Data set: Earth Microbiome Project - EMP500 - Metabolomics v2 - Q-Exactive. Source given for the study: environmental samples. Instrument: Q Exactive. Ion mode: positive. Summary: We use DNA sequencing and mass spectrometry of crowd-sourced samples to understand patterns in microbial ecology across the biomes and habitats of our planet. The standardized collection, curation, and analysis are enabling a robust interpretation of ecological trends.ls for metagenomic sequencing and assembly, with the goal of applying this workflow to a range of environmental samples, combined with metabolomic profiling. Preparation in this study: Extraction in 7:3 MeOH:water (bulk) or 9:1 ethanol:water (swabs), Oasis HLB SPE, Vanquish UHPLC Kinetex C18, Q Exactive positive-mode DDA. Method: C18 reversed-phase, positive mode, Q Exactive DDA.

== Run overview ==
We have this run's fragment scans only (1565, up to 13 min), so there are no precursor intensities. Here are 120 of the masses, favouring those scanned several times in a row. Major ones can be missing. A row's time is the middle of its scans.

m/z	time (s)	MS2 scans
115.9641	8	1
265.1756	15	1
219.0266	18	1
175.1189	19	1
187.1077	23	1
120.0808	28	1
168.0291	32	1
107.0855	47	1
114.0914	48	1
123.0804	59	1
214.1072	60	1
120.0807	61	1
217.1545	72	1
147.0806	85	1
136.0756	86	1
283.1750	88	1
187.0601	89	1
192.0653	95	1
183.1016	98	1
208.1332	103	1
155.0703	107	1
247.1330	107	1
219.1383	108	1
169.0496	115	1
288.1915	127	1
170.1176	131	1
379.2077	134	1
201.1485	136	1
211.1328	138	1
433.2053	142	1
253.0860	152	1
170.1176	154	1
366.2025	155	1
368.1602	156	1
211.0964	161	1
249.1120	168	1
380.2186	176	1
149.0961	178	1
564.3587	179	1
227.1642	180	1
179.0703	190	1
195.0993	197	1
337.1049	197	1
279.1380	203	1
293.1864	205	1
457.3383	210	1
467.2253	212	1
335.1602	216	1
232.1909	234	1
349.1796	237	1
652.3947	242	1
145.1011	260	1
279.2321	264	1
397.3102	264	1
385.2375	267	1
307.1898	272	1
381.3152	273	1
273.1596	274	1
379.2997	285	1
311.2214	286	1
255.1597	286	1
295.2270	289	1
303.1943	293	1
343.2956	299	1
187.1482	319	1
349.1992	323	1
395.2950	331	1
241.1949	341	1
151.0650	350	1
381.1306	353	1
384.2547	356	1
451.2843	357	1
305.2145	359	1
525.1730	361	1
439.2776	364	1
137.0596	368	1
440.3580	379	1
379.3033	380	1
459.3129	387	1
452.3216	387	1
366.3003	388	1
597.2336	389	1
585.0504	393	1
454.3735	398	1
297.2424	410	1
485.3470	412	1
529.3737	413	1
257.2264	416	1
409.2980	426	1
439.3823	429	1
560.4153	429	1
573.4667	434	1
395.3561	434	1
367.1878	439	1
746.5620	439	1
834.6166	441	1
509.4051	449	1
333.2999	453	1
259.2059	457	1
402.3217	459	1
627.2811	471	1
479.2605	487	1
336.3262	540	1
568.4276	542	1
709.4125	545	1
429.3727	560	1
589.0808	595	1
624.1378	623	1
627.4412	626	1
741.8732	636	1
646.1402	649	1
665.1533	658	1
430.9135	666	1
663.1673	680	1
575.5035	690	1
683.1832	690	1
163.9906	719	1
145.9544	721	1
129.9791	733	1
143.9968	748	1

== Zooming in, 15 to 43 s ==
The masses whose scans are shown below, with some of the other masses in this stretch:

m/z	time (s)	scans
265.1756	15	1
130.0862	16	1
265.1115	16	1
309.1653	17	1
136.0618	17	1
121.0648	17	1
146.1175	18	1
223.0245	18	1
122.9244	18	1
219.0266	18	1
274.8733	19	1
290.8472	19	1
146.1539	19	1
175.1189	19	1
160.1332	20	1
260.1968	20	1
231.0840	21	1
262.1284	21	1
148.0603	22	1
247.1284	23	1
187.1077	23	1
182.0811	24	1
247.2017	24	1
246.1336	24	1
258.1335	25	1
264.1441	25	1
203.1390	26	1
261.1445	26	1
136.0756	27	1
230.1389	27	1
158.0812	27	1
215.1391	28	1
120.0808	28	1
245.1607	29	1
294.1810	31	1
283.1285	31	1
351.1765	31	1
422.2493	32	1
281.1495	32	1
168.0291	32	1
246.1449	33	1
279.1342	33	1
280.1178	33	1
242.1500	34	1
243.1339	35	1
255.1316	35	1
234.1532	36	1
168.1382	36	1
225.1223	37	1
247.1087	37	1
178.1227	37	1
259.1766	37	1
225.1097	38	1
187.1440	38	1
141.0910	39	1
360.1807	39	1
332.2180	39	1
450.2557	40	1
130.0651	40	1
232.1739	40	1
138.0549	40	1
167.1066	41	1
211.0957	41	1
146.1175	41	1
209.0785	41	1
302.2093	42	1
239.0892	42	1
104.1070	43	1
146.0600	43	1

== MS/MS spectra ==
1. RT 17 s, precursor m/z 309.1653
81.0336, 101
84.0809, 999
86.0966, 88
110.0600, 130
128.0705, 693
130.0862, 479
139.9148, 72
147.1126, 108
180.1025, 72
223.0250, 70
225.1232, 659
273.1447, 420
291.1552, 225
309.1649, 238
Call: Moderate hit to fructosyl-lysine, NC(CCCCNCC(=O)C(O)C(O)C(O)CO)C(=O)O; C12H24N2O7 as [M+H]+. The formula is firmer than the structure.
Peaks:
81.0336 C5H5O+
84.0809 C5H10N+
86.0966 C5H12N+
110.0600 C6H8NO+
128.0705 C6H10NO2+
130.0862 C6H12NO2+
147.1126 C6H15N2O2+
180.1025 C10H14NO2+
225.1232 C11H17N2O3+
273.1447 C12H21N2O5+
291.1552 C12H23N2O6+
309.1649 C12H25N2O7+ precursor

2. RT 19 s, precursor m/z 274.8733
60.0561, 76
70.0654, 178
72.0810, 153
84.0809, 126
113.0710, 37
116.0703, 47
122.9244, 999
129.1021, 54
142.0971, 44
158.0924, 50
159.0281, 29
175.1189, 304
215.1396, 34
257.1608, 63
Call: Low-mass fragments fit 72.0810 C4H10N+, 70.0654 C4H8N+. Formula: undetermined. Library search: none.

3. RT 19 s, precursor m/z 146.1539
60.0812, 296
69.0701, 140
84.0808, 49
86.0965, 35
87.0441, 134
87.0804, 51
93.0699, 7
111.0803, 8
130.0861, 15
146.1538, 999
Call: Composition C8H20NO+; not identified further. (p = 1.00). Likely class: Organonitrogen compounds.
Structure candidates for C8H20NO [M]+, most likely first:
2-hydroxypentyl(trimethyl)azanium, CCCC(O)C[N+](C)(C)C, p=28%
(3-hydroxy-2-methylbutyl)-trimethylazanium, CC(O)C(C)C[N+](C)(C)C, p=17%
5-hydroxypentyl(trimethyl)azanium, C[N+](C)(C)CCCCCO, p=9%
none of these, p=46%
Peaks:
60.0812 C3H10N+
69.0701 C5H9+
84.0808 C5H10N+
86.0965 C5H12N+
87.0804 C5H11O+
146.1538 C8H20NO+ precursor

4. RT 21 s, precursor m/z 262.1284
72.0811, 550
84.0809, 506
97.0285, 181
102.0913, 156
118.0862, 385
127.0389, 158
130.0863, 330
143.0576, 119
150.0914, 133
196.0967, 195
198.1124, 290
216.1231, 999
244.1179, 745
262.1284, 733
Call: Composition C11H20NO6+; not identified further. (p = 1.00). Likely class: Carboxylic acids and derivatives.
Structure candidates for C11H21NO7 [M+H-H2O]+, most likely first:
N-(1-Deoxy-1-fructosyl)valine, CC(C)C(NCC1(O)OC(CO)C(O)C1O)C(=O)O, p=16%
CC(C)C(NCC(=O)C(O)C(O)C(O)CO)C(=O)O, p=10%
N-(1-deoxy-fructopyranos-1-yl)-valine betaine, CC(C)C(NCC1(O)OCC(O)C(O)C1O)C(=O)O, p=4%
none of these, p=70%
Peaks:
72.0811 C4H10N+
84.0809 C5H10N+
97.0285 C5H5O2+
102.0913 C5H12NO+
118.0862 C5H12NO2+
127.0389 C6H7O3+
130.0863 C6H12NO2+
150.0914 C9H12NO+
196.0967 C10H14NO3+
198.1124 C10H16NO3+
216.1231 C10H18NO4+
244.1179 C11H18NO5+
262.1284 C11H20NO6+ precursor

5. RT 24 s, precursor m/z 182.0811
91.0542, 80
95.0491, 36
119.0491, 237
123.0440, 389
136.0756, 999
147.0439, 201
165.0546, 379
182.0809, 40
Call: [M+H]+ of Tyrosine (C9H11NO3); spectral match. NC(Cc1ccc(O)cc1)C(=O)O. (Carboxylic acids and derivatives).
Peaks:
91.0542 C7H7+
95.0491 C6H7O+
119.0491 C8H7O+
123.0440 C7H7O2+
136.0756 C8H10NO+
147.0439 C9H7O2+
165.0546 C9H9O3+
182.0809 C9H12NO3+ precursor

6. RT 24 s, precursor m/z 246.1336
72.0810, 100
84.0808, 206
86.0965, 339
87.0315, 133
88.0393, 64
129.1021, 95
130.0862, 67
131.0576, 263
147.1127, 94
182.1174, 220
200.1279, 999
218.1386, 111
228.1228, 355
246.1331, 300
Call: Composition C11H20NO5+; not identified further. (p = 1.00). Likely class: Carboxylic acids and derivatives.
Peaks:
72.0810 C4H10N+
84.0808 C5H10N+
86.0965 C5H12N+
88.0393 C3H6NO2+
130.0862 C6H12NO2+
182.1174 C10H16NO2+
200.1279 C10H18NO3+
218.1386 C10H20NO4+
228.1228 C11H18NO4+
246.1331 C11H20NO5+ precursor

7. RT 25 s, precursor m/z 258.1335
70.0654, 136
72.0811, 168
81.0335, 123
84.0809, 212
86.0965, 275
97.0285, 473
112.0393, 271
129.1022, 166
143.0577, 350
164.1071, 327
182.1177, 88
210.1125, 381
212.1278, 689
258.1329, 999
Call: Composition C12H20NO5+; not identified further. (p = 0.99). Likely class: Carboxylic acids and derivatives.
Peaks:
70.0654 C4H8N+
72.0811 C4H10N+
81.0335 C5H5O+
84.0809 C5H10N+
86.0965 C5H12N+
97.0285 C5H5O2+
112.0393 C5H6NO2+
164.1071 C10H14NO+
182.1177 C10H16NO2+
210.1125 C11H16NO3+
212.1278 C11H18NO3+
258.1329 C12H20NO5+ precursor

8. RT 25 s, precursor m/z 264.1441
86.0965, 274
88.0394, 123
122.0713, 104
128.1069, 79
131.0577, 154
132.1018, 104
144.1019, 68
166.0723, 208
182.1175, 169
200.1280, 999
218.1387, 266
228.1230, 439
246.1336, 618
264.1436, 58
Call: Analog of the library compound (CC(C)(C)C(N)C(=O)OCC(=O)C(O)C(O)C(O)CO); mass difference -30.0106, -CH2O. Ion C11H22NO6+, neutral C11H21NO6. The scaffold is a hypothesis.
Peaks:
86.0965 C5H12N+
128.1069 C7H14NO+
132.1018 C6H14NO2+
144.1019 C7H14NO2+
182.1175 C10H16NO2+
200.1280 C10H18NO3+
218.1387 C10H20NO4+
228.1230 C11H18NO4+
246.1336 C11H20NO5+
264.1436 C11H22NO6+ precursor

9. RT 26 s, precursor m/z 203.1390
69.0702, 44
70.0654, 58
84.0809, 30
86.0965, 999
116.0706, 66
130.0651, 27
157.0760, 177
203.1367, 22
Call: C9H19N2O3+; most likely C9H18N2O3 as [M+H]+. No structure assigned. (p = 0.96). Likely class: Carboxylic acids and derivatives.
Structure candidates for C9H18N2O3 [M+H]+, most likely first:
Ala-Ile, CCC(C)C(NC(=O)C(C)N)C(=O)O, p=23%
Ala-Leu, CC(C)CC(NC(=O)C(C)N)C(=O)O, p=4%
none of these, p=73%
Peaks:
69.0702 C5H9+
70.0654 C4H8N+
86.0965 C5H12N+
116.0706 C5H10NO2+
203.1367 C9H19N2O3+ precursor

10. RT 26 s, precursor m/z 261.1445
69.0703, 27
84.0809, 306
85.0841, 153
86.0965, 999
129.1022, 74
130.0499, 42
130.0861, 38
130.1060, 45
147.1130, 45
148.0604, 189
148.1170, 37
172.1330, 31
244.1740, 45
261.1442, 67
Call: Formula C11H20N2O5, ion [M+H]+. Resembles Leu-Glu (CC(C)CC(N)C(=O)NC(CCC(=O)O)C(=O)O) but not peak for peak; possibly an isomer. Compound class: Organic acids and derivatives / Carboxylic acids and derivatives.
Peaks:
69.0703 C5H9+
84.0809 C5H10N+
86.0965 C5H12N+
129.1022 C6H13N2O+
130.0499 C5H8NO3+
130.0861 C6H12NO2+
147.1130 C6H15N2O2+
148.0604 C5H10NO4+
261.1442 C11H21N2O5+ precursor

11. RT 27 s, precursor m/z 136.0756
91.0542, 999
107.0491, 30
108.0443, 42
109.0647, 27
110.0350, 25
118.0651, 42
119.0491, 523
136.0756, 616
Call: Composition C8H10NO+; not identified further. May be an in-source fragment. (p = 1.00).
Peaks:
91.0542 C7H7+
108.0443 C6H6NO+
118.0651 C8H8N+
119.0491 C8H7O+
136.0756 C8H10NO+ precursor

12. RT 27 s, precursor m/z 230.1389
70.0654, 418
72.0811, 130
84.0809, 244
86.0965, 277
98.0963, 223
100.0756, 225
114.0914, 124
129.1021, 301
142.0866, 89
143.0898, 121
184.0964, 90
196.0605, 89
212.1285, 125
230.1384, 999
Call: Composition C11H20NO4+; not identified further. (p = 0.95).
Peaks:
70.0654 C4H8N+
72.0811 C4H10N+
84.0809 C5H10N+
86.0965 C5H12N+
98.0963 C6H12N+
100.0756 C5H10NO+
114.0914 C6H12NO+
142.0866 C7H12NO2+
184.0964 C9H14NO3+
212.1285 C11H18NO3+
230.1384 C11H20NO4+ precursor

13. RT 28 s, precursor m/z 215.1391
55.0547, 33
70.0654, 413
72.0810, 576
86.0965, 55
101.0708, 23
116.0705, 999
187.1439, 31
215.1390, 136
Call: C10H18N2O3, seen as [M+H]+. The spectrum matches Valylproline, CC(C)C(N)C(=O)N1CCCC1C(=O)O (MSI level 2).
Peaks:
55.0547 C4H7+
70.0654 C4H8N+ pyrrolinium (proline/pyrrolidine immonium)
72.0810 C4H10N+ valine immonium
86.0965 C5H12N+
116.0705 C5H10NO2+ (*N1CCCC1C(=O)O)
215.1390 C10H19N2O3+ precursor

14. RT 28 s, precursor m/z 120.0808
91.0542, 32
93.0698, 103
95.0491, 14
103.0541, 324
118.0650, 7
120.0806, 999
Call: Composition C8H10N+; not identified further. (p = 1.00).
Peaks:
91.0542 C7H7+
93.0698 C7H9+
103.0541 C8H7+
120.0806 C8H10N+ precursor

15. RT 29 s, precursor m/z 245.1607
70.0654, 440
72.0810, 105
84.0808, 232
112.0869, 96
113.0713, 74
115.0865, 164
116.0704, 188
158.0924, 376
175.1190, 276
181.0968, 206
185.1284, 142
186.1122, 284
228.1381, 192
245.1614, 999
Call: Level 3: C10H20N4O3 | [M+H]+ | C4:0 N-Acyl Arginine or isomer | CCCC(=O)NC(CCCN=C(N)N)C(=O)O.
Peaks:
70.0654 C4H8N+
72.0810 C4H10N+
112.0869 C5H10N3+
113.0713 C5H9N2O+
115.0865 C5H11N2O+
116.0704 C5H10NO2+
158.0924 C6H12N3O2+
175.1190 C6H15N4O2+
185.1284 C9H17N2O2+
186.1122 C9H16NO3+
245.1614 C10H21N4O3+ precursor

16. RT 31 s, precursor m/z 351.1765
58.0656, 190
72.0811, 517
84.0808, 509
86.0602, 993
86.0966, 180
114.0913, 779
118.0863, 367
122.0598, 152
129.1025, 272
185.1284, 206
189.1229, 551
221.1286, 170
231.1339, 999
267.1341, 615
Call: C14H27N2O8+; most likely C14H26N2O8 as [M+H]+. No structure assigned. (p = 0.90). Likely class: Carboxylic acids and derivatives.
Peaks:
58.0656 C3H8N+
72.0811 C4H10N+
84.0808 C5H10N+
86.0602 C4H8NO+
86.0966 C5H12N+
114.0913 C6H12NO+
118.0863 C5H12NO2+
122.0598 C7H8NO+
129.1025 C6H13N2O+
185.1284 C9H17N2O2+
189.1229 C8H17N2O3+
221.1286 C12H17N2O2+
231.1339 C10H19N2O4+
267.1341 C13H19N2O4+

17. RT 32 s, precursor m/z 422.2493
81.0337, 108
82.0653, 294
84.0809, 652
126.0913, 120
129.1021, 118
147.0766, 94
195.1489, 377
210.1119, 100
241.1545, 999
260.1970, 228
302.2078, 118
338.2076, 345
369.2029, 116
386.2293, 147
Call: C18H36N3O8+; most likely C18H35N3O8 as [M+H]+. No structure assigned. (p = 0.79). Likely class: Carboxylic acids and derivatives.
Peaks:
81.0337 C5H5O+
82.0653 C5H8N+
84.0809 C5H10N+
126.0913 C7H12NO+
129.1021 C6H13N2O+
147.0766 C5H11N2O3+
195.1489 C11H19N2O+
210.1119 C11H16NO3+
241.1545 C12H21N2O3+
260.1970 C12H26N3O3+
302.2078 C14H28N3O4+
338.2076 C17H28N3O4+
369.2029 C18H29N2O6+
386.2293 C18H32N3O6+

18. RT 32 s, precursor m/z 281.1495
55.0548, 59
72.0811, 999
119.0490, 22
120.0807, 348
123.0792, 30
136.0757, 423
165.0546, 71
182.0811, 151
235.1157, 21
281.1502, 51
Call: Formula C14H20N2O4, ion [M+H]+. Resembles Val-Tyr (CC(C)C(N)C(=O)NC(Cc1ccc(O)cc1)C(=O)O) but not peak for peak; possibly an isomer. Compound class: Organic acids and derivatives > Carboxylic acids and derivatives.
Peaks:
55.0548 C4H7+
72.0811 C4H10N+
119.0490 C8H7O+
136.0757 C8H10NO+
165.0546 C9H9O3+
182.0811 C9H12NO3+
281.1502 C14H21N2O4+ precursor

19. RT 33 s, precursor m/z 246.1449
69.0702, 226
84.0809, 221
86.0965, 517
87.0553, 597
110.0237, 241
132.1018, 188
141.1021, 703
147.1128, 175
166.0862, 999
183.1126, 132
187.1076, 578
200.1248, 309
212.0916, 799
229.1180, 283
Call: C10H20N3O4+; most likely C10H19N3O4 as [M+H]+. No structure assigned. (p = 0.97). Likely class: Carboxylic acids and derivatives.
Structure candidates for C10H19N3O4 [M+H]+, most likely first:
Asparaginyl-Isoleucine, CCC(C)C(NC(=O)C(N)CC(N)=O)C(=O)O, p=18%
Asn-Leu, CC(C)CC(NC(=O)C(N)CC(N)=O)C(=O)O, p=4%
none of these, p=78%
Peaks:
69.0702 C5H9+
84.0809 C5H10N+
86.0965 C5H12N+
87.0553 C3H7N2O+
110.0237 C5H4NO2+
132.1018 C6H14NO2+
141.1021 C7H13N2O+
147.1128 C6H15N2O2+
166.0862 C9H12NO2+
183.1126 C9H15N2O2+
187.1076 C8H15N2O3+
229.1180 C10H17N2O4+

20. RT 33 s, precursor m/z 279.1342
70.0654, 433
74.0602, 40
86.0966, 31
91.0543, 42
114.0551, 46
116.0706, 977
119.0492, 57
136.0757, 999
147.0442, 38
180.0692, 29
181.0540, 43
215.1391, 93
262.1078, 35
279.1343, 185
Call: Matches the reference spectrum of tyrosyl-proline. Formula C14H18N2O4, ion [M+H]+, structure C(=O)(O)C1CCCN1C(=O)C(N)Cc1ccc(O)cc1.
Peaks:
70.0654 C4H8N+ pyrrolinium (proline/pyrrolidine immonium)
91.0543 C7H7+ benzyl/tropylium
114.0551 C5H8NO2+ (*N1CCCC1C(=O)O)
116.0706 C5H10NO2+ (*N1CCCC1C(=O)O)
119.0492 C8H7O+
136.0757 C8H10NO+ tyrosine immonium
147.0442 C9H7O2+
262.1078 C14H16NO4+
279.1343 C14H19N2O4+ precursor

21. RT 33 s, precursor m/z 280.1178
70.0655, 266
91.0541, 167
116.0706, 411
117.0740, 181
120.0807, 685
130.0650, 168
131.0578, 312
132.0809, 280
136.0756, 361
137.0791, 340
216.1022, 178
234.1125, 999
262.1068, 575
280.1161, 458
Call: Composition C14H18NO5+; not identified further. (p = 0.99). Likely class: Carboxylic acids and derivatives.
Structure candidates for C14H19NO6 [M+H-H2O]+, most likely first:
O=C(O)C(Cc1ccccc1)NCC(=O)C(O)C(O)CO, p=27%
O=C(O)C(Cc1ccccc1)NCC1(O)OCC(O)C1O, p=11%
none of these, p=62%
Peaks:
70.0655 C4H8N+
91.0541 C7H7+
116.0706 C5H10NO2+
120.0807 C8H10N+
130.0650 C9H8N+
132.0809 C9H10N+
136.0756 C8H10NO+
216.1022 C13H14NO2+
234.1125 C13H16NO3+
262.1068 C14H16NO4+
280.1161 C14H18NO5+ precursor

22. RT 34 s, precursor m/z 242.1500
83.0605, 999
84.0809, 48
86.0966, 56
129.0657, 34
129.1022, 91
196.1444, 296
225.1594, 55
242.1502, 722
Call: Composition C11H20N3O3+; not identified further. (p = 0.99). Likely class: Carboxylic acids and derivatives.
Peaks:
83.0605 C4H7N2+
84.0809 C5H10N+
86.0966 C5H12N+
129.1022 C6H13N2O+
196.1444 C10H18N3O+
242.1502 C11H20N3O3+ precursor

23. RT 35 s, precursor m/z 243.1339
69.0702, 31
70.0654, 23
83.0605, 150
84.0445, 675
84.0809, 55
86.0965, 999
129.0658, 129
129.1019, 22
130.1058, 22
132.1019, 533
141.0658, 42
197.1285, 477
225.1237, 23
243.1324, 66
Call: Composition C11H19N2O4+; not identified further. (p = 1.00). Likely class: Carboxylic acids and derivatives.
Peaks:
83.0605 C4H7N2+
84.0445 C4H6NO+
84.0809 C5H10N+
86.0965 C5H12N+
129.0658 C5H9N2O2+
132.1019 C6H14NO2+
141.0658 C6H9N2O2+
197.1285 C10H17N2O2+
243.1324 C11H19N2O4+ precursor

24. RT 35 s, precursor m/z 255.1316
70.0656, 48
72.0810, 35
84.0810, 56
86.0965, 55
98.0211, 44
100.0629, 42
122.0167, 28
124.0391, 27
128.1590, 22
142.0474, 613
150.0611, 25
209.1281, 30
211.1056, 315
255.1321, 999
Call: C10H20N2NaO4+; most likely C10H20N2O4 as [M+Na]+. No structure assigned. (p = 0.97). Likely class: Carboxylic acids and derivatives.
Structure candidates for C10H20N2O4 [M+Na]+, most likely first:
Thr-Ile, CCC(C)C(NC(=O)C(N)C(C)O)C(=O)O, p=14%
Threonylleucine, CC(C)CC(NC(=O)C(N)C(C)O)C(=O)O, p=7%
none of these, p=79%
Peaks:
70.0656 C4H8N+
72.0810 C4H10N+
84.0810 C5H10N+
86.0965 C5H12N+
98.0211 C2H5NNaO2+
124.0391 C6H6NO2+
142.0474 C4H9NNaO3+
211.1056 C8H16N2NaO3+
255.1321 C10H20N2NaO4+ precursor

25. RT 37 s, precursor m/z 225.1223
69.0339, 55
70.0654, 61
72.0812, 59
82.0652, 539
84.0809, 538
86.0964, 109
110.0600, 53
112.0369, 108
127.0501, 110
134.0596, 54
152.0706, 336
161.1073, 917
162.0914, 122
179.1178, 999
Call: Composition C11H17N2O3+; not identified further. (p = 0.98). Likely class: Carboxylic acids and derivatives.
Peaks:
69.0339 C4H5O+
70.0654 C4H8N+
72.0812 C4H10N+
82.0652 C5H8N+
84.0809 C5H10N+
86.0964 C5H12N+
110.0600 C6H8NO+
127.0501 C5H7N2O2+
134.0596 C8H8NO+
152.0706 C8H10NO2+
161.1073 C10H13N2+
162.0914 C10H12NO+
179.1178 C10H15N2O+

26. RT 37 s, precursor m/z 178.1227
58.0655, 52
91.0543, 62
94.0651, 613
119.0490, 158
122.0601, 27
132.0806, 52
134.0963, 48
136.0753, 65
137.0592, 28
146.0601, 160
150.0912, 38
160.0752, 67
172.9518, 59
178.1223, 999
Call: C11H16NO+; most likely C11H15NO as [M+H]+. No structure assigned. (p = 0.81).
Peaks:
58.0655 C3H8N+
91.0543 C7H7+
94.0651 C6H8N+
119.0490 C8H7O+
122.0601 C7H8NO+
132.0806 C9H10N+
134.0963 C9H12N+
136.0753 C8H10NO+
150.0912 C9H12NO+
178.1223 C11H16NO+ precursor

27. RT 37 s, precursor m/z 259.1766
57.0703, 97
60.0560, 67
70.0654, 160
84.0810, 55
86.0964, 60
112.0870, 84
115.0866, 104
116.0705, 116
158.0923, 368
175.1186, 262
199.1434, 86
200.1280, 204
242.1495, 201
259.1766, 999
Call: [M+H]+, C11H22N4O3, CCCCC(=O)NC(CCCNC(=N)N)C(=O)O, Arg-C5:0 [level 2].
Peaks:
57.0703 C4H9+ (*CCCC)
70.0654 C4H8N+
86.0964 C5H12N+
112.0870 C5H10N3+
115.0866 C5H11N2O+
116.0705 C5H10NO2+
158.0923 C6H12N3O2+ (*C(CCCNC(=N)N)C(=O)O)
175.1186 C6H15N4O2+ (*NC(CCCNC(=N)N)C(=O)O)
199.1434 C10H19N2O2+
200.1280 C10H18NO3+ (*CCCC(NC(=O)CCCC)C(=O)O)
242.1495 C11H20N3O3+
259.1766 C11H23N4O3+ precursor

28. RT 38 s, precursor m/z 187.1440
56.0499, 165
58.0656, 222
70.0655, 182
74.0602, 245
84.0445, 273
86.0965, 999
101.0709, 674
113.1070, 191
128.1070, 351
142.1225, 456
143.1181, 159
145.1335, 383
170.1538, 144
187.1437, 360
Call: Best ion formula, uncertain: C9H19N2O2+. (p = 0.78).
Peaks:
56.0499 C3H6N+
58.0656 C3H8N+
70.0655 C4H8N+
74.0602 C3H8NO+
84.0445 C4H6NO+
86.0965 C5H12N+
101.0709 C4H9N2O+
113.1070 C6H13N2+
128.1070 C7H14NO+
142.1225 C8H16NO+
143.1181 C7H15N2O+
145.1335 C7H17N2O+
187.1437 C9H19N2O2+ precursor

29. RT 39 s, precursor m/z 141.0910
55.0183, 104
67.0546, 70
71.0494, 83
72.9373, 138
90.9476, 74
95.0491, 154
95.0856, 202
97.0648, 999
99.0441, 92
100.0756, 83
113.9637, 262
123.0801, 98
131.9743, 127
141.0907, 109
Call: Composition C8H13O2+; not identified further. (p = 0.99).
Peaks:
55.0183 C3H3O+
67.0546 C5H7+
71.0494 C4H7O+
95.0491 C6H7O+
95.0856 C7H11+
97.0648 C6H9O+
99.0441 C5H7O2+
123.0801 C8H11O+
141.0907 C8H13O2+ precursor

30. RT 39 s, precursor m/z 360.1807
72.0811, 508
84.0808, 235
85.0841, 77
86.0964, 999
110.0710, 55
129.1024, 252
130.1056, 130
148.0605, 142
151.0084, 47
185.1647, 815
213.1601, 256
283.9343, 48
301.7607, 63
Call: Low-mass fragments fit 148.0605 C5H10NO4+, 129.1024 C6H13N2O+, 110.0710 C5H8N3+, 86.0964 C5H12N+, 84.0808 C5H10N+, 72.0811 C4H10N+. Formula: undetermined. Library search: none.

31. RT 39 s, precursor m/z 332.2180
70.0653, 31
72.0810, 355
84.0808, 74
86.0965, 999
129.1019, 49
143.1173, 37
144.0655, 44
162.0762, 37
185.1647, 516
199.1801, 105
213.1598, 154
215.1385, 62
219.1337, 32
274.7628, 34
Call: C15H30N3O5+; most likely C15H29N3O5 as [M+H]+. No structure assigned. (p = 0.97).
Structure candidates for C15H29N3O5 [M+H]+, most likely first:
Leu-Val-Thr, CC(C)CC(N)C(=O)NC(C(=O)NC(C(=O)O)C(C)O)C(C)C, p=9%
Ile-Val-Thr, CCC(C)C(N)C(=O)NC(C(=O)NC(C(=O)O)C(C)O)C(C)C, p=3%
none of these, p=88%
Peaks:
72.0810 C4H10N+
84.0808 C5H10N+
86.0965 C5H12N+
129.1019 C6H13N2O+
144.0655 C6H10NO3+
185.1647 C10H21N2O+
199.1801 C11H23N2O+
213.1598 C11H21N2O2+
215.1385 C10H19N2O3+

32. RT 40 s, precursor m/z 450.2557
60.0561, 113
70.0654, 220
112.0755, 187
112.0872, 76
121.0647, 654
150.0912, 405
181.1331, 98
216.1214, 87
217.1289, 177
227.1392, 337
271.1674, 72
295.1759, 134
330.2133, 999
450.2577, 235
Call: Best ion formula, uncertain: C17H33N9NaO4+. Another ion of the same compound would help confirm this. (p = 0.58).
Peaks:
70.0654 C4H8N+
112.0755 C6H10NO+
112.0872 C5H10N3+
121.0647 C8H9O+
150.0912 C9H12NO+
181.1331 C10H17N2O+
217.1289 C8H17N4O3+
227.1392 C11H19N2O3+
295.1759 C14H23N4O3+
450.2577 C17H33N9NaO4+ precursor

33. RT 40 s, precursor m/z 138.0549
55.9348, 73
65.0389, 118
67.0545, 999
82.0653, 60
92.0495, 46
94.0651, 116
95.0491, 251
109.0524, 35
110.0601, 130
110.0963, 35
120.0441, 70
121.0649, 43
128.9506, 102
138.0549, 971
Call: Composition C7H8NO2+; not identified further. (p = 1.00).
Peaks:
65.0389 C5H5+
67.0545 C5H7+
82.0653 C5H8N+
92.0495 C6H6N+
94.0651 C6H8N+
95.0491 C6H7O+
110.0601 C6H8NO+
120.0441 C7H6NO+
138.0549 C7H8NO2+ precursor

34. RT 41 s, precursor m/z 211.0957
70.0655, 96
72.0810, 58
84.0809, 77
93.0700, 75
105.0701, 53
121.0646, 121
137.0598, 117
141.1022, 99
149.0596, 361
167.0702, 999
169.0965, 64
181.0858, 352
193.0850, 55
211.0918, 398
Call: Best ion formula, uncertain: C11H15O4+. This scan alone may not settle the call. (p = 0.76).
Peaks:
93.0700 C7H9+
105.0701 C8H9+
121.0646 C8H9O+
137.0598 C8H9O2+
149.0596 C9H9O2+
167.0702 C9H11O3+
181.0858 C10H13O3+
193.0850 C11H13O3+

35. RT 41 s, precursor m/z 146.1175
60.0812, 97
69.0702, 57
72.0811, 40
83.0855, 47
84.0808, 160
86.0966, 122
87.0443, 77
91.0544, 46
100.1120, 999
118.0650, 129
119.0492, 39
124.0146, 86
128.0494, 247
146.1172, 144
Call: Composition C7H16NO2+; not identified further. (p = 1.00). Likely class: Carboxylic acids and derivatives.
Peaks:
60.0812 C3H10N+
69.0702 C5H9+
72.0811 C4H10N+
83.0855 C6H11+
84.0808 C5H10N+
86.0966 C5H12N+
87.0443 C4H7O2+
100.1120 C6H14N+
146.1172 C7H16NO2+ precursor

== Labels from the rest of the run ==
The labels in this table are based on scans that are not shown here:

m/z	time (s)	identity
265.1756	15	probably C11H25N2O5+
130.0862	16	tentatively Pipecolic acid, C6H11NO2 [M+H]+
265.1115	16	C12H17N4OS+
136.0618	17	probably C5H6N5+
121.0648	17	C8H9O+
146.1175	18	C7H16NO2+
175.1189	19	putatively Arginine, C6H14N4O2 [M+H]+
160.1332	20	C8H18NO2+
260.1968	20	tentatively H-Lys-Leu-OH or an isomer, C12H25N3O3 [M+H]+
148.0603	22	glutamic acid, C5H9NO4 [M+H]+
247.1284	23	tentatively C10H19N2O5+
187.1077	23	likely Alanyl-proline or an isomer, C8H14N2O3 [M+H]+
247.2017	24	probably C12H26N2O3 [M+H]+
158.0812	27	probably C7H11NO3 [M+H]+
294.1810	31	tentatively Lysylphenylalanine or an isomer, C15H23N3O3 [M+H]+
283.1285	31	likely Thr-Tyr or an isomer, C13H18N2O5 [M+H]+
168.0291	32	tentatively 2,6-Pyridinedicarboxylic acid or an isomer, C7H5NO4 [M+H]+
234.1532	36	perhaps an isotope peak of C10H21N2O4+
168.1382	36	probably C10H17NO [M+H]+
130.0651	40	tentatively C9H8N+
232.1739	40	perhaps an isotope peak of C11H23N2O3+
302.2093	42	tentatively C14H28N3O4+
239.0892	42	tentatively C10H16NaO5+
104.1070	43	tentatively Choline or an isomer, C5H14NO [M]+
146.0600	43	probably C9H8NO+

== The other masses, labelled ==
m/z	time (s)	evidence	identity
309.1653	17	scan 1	tentatively fructosyl-lysine or an isomer, C12H24N2O7 [M+H]+
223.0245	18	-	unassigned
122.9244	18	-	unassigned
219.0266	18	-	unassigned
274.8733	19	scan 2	unassigned
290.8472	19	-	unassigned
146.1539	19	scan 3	C8H20NO+
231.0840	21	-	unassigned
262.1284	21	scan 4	C11H20NO6+
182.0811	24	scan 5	putatively Tyrosine, C9H11NO3 [M+H]+
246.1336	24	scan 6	C11H20NO5+
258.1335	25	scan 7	C12H20NO5+
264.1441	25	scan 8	C11H22NO6+
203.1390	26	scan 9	probably C9H18N2O3 [M+H]+
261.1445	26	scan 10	tentatively Leu-Glu or an isomer, C11H20N2O5 [M+H]+
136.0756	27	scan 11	C8H10NO+
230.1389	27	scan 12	C11H20NO4+
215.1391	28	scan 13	putatively Valylproline, C10H18N2O3 [M+H]+
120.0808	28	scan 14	C8H10N+
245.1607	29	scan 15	tentatively C4:0 N-Acyl Arginine or an isomer, C10H20N4O3 [M+H]+
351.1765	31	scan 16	probably C14H26N2O8 [M+H]+
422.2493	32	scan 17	probably C18H35N3O8 [M+H]+
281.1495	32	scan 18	tentatively Val-Tyr or an isomer, C14H20N2O4 [M+H]+
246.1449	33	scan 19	probably C10H19N3O4 [M+H]+
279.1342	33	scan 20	putatively tyrosyl-proline, C14H18N2O4 [M+H]+
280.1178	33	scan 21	C14H18NO5+
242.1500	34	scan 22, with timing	probably [M+H-NH3]+ of the molecule that gives 259.1766 (putatively Arg-C5:0)
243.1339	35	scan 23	C11H19N2O4+
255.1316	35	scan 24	probably C10H20N2O4 [M+Na]+
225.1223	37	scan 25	C11H17N2O3+
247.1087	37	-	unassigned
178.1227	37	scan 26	probably C11H15NO [M+H]+
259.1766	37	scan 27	putatively Arg-C5:0, C11H22N4O3 [M+H]+
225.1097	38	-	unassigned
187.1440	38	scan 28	tentatively C9H19N2O2+
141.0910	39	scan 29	C8H13O2+
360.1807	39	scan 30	unassigned
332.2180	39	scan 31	probably C15H29N3O5 [M+H]+
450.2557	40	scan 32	tentatively C17H33N9NaO4+
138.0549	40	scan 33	C7H8NO2+
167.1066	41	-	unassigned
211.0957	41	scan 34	tentatively C11H15O4+
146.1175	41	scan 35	C7H16NO2+
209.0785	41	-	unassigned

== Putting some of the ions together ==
- At 37 s, 2 masses probably come from one molecule, putatively Arg-C5:0 (C11H22N4O3): 259.1766 [M+H]+ and 242.1500 [M+H-NH3]+.